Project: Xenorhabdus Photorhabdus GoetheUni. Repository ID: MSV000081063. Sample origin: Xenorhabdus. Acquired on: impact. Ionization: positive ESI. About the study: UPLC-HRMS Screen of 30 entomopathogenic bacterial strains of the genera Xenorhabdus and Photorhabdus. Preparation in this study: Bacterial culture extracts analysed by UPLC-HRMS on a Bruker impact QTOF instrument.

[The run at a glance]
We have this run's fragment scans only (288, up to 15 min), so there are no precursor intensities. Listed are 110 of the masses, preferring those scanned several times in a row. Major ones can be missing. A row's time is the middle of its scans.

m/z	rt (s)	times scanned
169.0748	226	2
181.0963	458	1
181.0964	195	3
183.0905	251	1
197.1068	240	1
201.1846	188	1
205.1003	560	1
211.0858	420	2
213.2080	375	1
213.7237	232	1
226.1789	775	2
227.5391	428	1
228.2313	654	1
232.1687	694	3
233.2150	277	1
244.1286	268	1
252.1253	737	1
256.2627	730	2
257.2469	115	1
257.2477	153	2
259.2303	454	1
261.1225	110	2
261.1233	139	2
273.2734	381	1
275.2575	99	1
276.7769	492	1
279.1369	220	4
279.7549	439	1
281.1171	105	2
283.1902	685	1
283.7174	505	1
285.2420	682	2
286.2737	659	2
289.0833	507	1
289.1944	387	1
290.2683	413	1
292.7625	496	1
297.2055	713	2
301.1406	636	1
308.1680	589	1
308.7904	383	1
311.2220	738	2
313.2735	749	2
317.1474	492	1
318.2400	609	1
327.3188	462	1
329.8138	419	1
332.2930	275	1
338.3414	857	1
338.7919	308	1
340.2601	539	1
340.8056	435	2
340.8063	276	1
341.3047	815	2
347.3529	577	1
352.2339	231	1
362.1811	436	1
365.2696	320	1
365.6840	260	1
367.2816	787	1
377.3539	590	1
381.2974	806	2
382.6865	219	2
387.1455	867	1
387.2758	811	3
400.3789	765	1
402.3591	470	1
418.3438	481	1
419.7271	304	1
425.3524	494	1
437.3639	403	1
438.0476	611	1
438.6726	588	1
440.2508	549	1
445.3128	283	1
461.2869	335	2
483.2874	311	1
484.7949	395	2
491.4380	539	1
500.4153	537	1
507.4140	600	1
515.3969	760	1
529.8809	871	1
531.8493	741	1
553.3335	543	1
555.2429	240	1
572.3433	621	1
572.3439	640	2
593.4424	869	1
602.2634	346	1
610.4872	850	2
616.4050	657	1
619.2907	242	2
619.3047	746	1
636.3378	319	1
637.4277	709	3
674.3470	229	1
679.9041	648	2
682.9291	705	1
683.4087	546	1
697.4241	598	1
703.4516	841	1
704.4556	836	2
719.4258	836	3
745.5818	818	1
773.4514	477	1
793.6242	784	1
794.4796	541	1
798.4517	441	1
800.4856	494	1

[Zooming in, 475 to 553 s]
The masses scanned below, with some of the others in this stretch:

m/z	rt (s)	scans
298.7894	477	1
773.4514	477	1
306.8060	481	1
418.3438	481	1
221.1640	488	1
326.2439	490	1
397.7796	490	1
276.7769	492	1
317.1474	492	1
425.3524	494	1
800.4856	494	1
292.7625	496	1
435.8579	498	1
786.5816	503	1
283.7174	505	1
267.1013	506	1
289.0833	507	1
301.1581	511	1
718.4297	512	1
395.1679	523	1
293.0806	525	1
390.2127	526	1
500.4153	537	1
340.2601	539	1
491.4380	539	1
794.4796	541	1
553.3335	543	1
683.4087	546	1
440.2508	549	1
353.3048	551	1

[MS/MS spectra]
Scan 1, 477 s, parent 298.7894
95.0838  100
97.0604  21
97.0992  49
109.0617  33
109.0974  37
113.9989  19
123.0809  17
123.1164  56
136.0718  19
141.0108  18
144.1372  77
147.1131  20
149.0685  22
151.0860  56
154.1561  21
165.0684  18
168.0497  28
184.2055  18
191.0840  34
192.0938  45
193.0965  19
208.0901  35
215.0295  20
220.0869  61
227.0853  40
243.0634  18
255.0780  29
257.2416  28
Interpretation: Low-mass fragments fit 97.0992 C7H13+.

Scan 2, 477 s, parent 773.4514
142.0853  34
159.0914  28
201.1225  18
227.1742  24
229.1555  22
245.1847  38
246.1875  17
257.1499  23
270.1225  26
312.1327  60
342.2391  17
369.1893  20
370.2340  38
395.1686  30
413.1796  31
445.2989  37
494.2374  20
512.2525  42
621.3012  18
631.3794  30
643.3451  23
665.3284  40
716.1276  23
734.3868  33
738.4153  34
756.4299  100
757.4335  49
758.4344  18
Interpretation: Likely formula C38H57N7O9 ([M+NH4]+, ion C38H61N8O9+). (p = 0.96). Class: Peptidomimetics.
Structure candidates for C38H57N7O9 [M+NH4]+, most likely first:
- CCC(C)C1NC(=O)C(C(C)C)NC(=O)C(C(C)O)NC(=O)C(Cc2c[nH]c3ccccc23)NC(=O)C(NC(C)=O)C(C)OC(=O)C(CC(C)C)NC1=O: 0.32
- something else: 0.68
Peak formulas, by exact mass:
- 142.0853 = C7H12NO2+
- 159.0914 = C10H11N2+
- 201.1225 = C9H17N2O3+
- 227.1742 = C12H23N2O2+
- 229.1555 = C16H21O+
- 245.1847 = C12H25N2O3+
- 738.4153 = C38H56N7O8+ (loss of H2O + NH3)
- 756.4299 = C38H58N7O9+ (loss of NH3)

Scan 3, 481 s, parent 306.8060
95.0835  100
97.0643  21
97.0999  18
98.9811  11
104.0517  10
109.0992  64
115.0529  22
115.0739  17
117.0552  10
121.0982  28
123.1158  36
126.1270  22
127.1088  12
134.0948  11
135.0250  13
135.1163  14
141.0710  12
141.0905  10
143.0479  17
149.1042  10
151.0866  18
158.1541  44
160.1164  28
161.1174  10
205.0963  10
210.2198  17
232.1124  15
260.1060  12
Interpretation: Low-mass fragments fit 97.0999 C7H13+.

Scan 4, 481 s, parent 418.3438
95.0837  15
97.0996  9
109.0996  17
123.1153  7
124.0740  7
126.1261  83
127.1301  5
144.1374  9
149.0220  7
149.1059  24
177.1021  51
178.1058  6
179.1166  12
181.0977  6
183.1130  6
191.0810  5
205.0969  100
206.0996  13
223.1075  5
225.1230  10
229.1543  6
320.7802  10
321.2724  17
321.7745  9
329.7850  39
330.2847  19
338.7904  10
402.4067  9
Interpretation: Low-mass fragments fit 126.1261 C8H16N+, 97.0996 C7H13+.

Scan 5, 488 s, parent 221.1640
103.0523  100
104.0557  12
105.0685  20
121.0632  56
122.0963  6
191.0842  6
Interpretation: Ion formula probably C13H21N2O+. (p = 0.73).
Peak formulas, by exact mass:
- 103.0523 = C8H7+
- 105.0685 = C8H9+
- 121.0632 = C8H9O+
- 122.0963 = C8H12N+ (loss of C5H9NO)

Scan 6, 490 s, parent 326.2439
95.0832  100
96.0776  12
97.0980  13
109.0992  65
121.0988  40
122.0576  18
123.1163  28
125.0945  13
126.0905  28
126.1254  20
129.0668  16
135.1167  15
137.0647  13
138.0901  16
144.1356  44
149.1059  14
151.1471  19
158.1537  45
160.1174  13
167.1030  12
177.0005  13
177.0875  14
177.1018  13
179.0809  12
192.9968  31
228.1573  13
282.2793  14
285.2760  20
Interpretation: Low-mass fragments fit 151.1471 C11H19+, 135.1167 C10H15+, 126.1254 C8H16N+, 123.1163 C9H15+. Formula candidates: C22H32NO+ 0.24; C15H37NO4P+ 0.22; C17H32N3O3+ 0.12.

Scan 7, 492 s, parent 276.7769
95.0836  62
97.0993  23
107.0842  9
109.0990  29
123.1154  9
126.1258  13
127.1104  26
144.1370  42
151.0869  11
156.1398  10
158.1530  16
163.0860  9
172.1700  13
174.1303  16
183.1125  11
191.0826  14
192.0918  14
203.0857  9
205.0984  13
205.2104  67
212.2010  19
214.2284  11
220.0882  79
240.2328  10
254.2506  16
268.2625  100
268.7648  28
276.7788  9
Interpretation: Unassigned.

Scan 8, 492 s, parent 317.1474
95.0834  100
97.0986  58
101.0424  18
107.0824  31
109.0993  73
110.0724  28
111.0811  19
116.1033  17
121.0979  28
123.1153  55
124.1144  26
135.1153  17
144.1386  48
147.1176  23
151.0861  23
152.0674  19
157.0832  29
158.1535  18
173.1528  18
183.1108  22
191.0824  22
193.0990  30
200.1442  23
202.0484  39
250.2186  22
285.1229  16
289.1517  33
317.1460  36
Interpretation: Losses from the precursor: CO to 289.1517. Low-mass fragments fit 144.1386 C8H18NO+, 111.0811 C7H11O+, 97.0986 C7H13+.

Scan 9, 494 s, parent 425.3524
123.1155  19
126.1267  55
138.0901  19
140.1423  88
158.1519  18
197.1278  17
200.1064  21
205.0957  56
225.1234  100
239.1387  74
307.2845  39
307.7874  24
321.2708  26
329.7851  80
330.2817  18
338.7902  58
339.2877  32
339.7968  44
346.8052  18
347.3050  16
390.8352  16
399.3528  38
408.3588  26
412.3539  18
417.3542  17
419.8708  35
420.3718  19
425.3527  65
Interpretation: Losses from the precursor: C6H6 to 347.3050. Low-mass fragments fit 140.1423 C9H18N+, 126.1267 C8H16N+.

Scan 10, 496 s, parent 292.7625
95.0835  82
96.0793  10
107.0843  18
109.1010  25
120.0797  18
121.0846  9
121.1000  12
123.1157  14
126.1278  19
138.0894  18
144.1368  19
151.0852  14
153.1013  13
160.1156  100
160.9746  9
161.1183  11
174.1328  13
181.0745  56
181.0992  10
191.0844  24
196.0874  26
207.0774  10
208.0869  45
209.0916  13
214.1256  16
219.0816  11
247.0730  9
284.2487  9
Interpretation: Unknown.

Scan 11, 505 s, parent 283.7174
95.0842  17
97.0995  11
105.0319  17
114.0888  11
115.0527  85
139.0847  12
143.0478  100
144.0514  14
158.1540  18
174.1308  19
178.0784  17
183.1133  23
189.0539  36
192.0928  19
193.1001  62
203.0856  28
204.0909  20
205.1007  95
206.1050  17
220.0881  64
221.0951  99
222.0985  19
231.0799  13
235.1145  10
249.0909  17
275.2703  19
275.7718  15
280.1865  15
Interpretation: No annotation.

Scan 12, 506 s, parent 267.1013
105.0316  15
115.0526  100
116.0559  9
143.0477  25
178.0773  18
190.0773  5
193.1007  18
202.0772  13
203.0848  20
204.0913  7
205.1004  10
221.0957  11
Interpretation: Ion formula probably C17H15O3+. This scan alone may not settle the call. (p = 0.75).
Peak formulas, by exact mass:
- 105.0316 = C7H5O+
- 115.0526 = C9H7+
- 143.0477 = C10H7O+
- 193.1007 = C15H13+ (loss of C2H2O3)
- 203.0848 = C16H11+ (loss of CH2O2 + H2O)
- 205.1004 = C16H13+ (loss of CH2O3)
- 221.0957 = C16H13O+ (loss of CH2O2)

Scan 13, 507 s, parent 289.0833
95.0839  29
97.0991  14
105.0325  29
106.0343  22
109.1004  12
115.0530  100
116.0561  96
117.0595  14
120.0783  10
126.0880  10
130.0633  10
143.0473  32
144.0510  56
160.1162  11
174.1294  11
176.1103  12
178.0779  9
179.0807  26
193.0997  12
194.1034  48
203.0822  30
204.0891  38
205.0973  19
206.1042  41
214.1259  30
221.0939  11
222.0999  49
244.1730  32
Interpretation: Losses from the precursor: C3H2O3 to 203.0822. Low-mass fragments fit 97.0991 C7H13+. Formula candidates: C11H17N2O5S+ 0.10.

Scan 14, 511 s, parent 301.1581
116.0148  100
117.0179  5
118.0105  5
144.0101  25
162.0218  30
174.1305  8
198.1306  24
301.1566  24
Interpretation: Formula candidates: C14H25N2O3S+ 0.31.

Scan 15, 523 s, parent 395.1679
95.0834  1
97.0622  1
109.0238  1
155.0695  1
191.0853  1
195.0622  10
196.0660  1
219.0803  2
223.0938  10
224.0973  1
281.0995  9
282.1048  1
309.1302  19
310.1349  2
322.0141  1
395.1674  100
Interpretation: Likely formula C18H28O8 ([M+Na]+, ion C18H28NaO8+). (p = 0.82). Class: Carboxylic acids and derivatives.
Structure candidates for C18H28O8 [M+Na]+, most likely first:
- CC1CCCC(=O)OC(C)CC(=O)OC(C)CC(=O)OC(C)CC(=O)O1 (in silico): 0.15
- something else: 0.85
Peak formulas, by exact mass:
- 109.0238 = C4H6NaO2+
- 155.0695 = C8H11O3+
- 191.0853 = C15H11+
- 219.0803 = C7H16NaO6+
- 395.1674 = C18H28NaO8+ precursor

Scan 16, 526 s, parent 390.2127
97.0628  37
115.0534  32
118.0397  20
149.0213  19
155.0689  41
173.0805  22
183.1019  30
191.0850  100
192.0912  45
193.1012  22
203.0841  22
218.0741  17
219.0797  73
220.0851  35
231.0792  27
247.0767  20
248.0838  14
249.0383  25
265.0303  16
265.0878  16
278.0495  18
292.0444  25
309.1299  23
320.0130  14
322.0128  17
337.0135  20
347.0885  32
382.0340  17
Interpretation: Appears at about the same time as scan 15, and the two masses fit one molecule, C18H28O8, as [M+Na]+ there and [M+NH4]+ here. That would make the ion C18H32NO8+.
Peak formulas, by exact mass:
- 97.0628 = C6H9O+
- 115.0534 = C9H7+
- 149.0213 = C8H5O3+
- 155.0689 = C8H11O3+
- 173.0805 = C8H13O4+
- 191.0850 = C15H11+
- 193.1012 = C15H13+
- 203.0841 = C16H11+
- 247.0767 = C10H15O7+
- 265.0878 = C10H17O8+
- 309.1299 = C16H21O6+

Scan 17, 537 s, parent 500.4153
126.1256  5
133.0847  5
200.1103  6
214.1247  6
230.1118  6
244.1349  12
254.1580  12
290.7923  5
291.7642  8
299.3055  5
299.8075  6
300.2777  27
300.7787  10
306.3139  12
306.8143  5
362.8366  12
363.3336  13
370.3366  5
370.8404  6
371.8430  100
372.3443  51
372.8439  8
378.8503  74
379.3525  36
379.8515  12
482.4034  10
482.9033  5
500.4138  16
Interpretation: Losses from the precursor: H2O to 482.4034. Low-mass fragments fit 126.1256 C8H16N+.

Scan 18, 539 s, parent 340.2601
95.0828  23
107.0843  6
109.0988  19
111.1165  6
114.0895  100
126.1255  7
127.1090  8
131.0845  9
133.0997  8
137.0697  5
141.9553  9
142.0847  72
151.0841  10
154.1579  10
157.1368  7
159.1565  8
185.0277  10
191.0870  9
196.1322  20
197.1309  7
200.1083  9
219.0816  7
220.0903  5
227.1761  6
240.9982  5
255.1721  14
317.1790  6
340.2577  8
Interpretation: Low-mass fragments fit 154.1579 C10H20N+, 126.1255 C8H16N+, 111.1165 C8H15+.

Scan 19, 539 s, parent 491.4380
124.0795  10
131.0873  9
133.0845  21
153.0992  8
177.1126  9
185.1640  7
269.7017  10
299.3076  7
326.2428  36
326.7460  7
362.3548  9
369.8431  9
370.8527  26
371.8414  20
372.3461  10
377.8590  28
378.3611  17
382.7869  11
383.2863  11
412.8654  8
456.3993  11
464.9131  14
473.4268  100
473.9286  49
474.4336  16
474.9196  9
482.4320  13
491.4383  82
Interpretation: Losses from the precursor: H2O to 473.4268, H2O + NH3 to 456.3993.

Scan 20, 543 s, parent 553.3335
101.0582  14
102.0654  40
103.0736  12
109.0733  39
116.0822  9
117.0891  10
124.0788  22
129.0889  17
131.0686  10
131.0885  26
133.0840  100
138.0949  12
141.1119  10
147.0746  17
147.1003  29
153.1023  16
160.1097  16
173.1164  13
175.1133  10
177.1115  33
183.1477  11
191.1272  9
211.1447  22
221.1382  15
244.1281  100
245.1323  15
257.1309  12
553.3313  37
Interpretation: Low-mass fragments fit 153.1023 C8H13N2O+.

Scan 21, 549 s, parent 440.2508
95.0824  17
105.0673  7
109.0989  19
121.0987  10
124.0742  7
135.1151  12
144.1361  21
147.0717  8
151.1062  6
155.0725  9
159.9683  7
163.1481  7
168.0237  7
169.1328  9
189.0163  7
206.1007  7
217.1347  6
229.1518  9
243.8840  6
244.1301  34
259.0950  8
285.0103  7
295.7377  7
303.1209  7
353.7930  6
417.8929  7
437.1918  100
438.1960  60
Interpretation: Ion formula probably C20H34N5O6+. The call may need more than this one scan. Some main peaks are unassigned, so the spectrum may be mixed.

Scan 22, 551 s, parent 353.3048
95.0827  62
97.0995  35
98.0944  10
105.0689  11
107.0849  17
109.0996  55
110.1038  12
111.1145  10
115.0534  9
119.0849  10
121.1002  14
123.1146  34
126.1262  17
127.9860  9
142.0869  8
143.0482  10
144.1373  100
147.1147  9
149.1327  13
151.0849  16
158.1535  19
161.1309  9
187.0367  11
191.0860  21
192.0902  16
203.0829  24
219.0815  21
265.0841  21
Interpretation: Low-mass fragments fit 149.1327 C11H17+, 126.1262 C8H16N+, 119.0849 C9H11+, 111.1145 C8H15+, 107.0849 C8H11+, 98.0944 C6H12N+, 97.0995 C7H13+.

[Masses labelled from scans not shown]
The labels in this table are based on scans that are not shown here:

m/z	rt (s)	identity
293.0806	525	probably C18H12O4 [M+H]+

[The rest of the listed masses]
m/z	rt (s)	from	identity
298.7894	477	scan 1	not assigned
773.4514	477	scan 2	probably C38H57N7O9 [M+NH4]+
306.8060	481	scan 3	not assigned
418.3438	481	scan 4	not assigned
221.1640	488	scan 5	tentatively C13H21N2O+
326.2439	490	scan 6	not assigned
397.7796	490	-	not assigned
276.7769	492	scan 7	not assigned
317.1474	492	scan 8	not assigned
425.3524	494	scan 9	not assigned
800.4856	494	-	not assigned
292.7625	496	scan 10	not assigned
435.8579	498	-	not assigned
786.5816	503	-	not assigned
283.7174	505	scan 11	not assigned
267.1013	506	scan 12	tentatively C17H15O3+
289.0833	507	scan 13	not assigned
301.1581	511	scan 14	not assigned
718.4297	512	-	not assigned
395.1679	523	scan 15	probably C18H28O8 [M+Na]+
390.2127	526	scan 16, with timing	probably [M+NH4]+ of the molecule that gives 395.1679 (C18H28O8)
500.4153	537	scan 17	not assigned
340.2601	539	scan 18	not assigned
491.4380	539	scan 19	not assigned
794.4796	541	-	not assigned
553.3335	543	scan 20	not assigned
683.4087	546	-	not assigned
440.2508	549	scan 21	tentatively C20H34N5O6+ (the spectrum may be mixed)
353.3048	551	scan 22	not assigned

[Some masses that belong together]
- At 523 s, 2 masses probably come from one molecule, C18H28O8: 395.1679 [M+Na]+ and 390.2127 [M+NH4]+.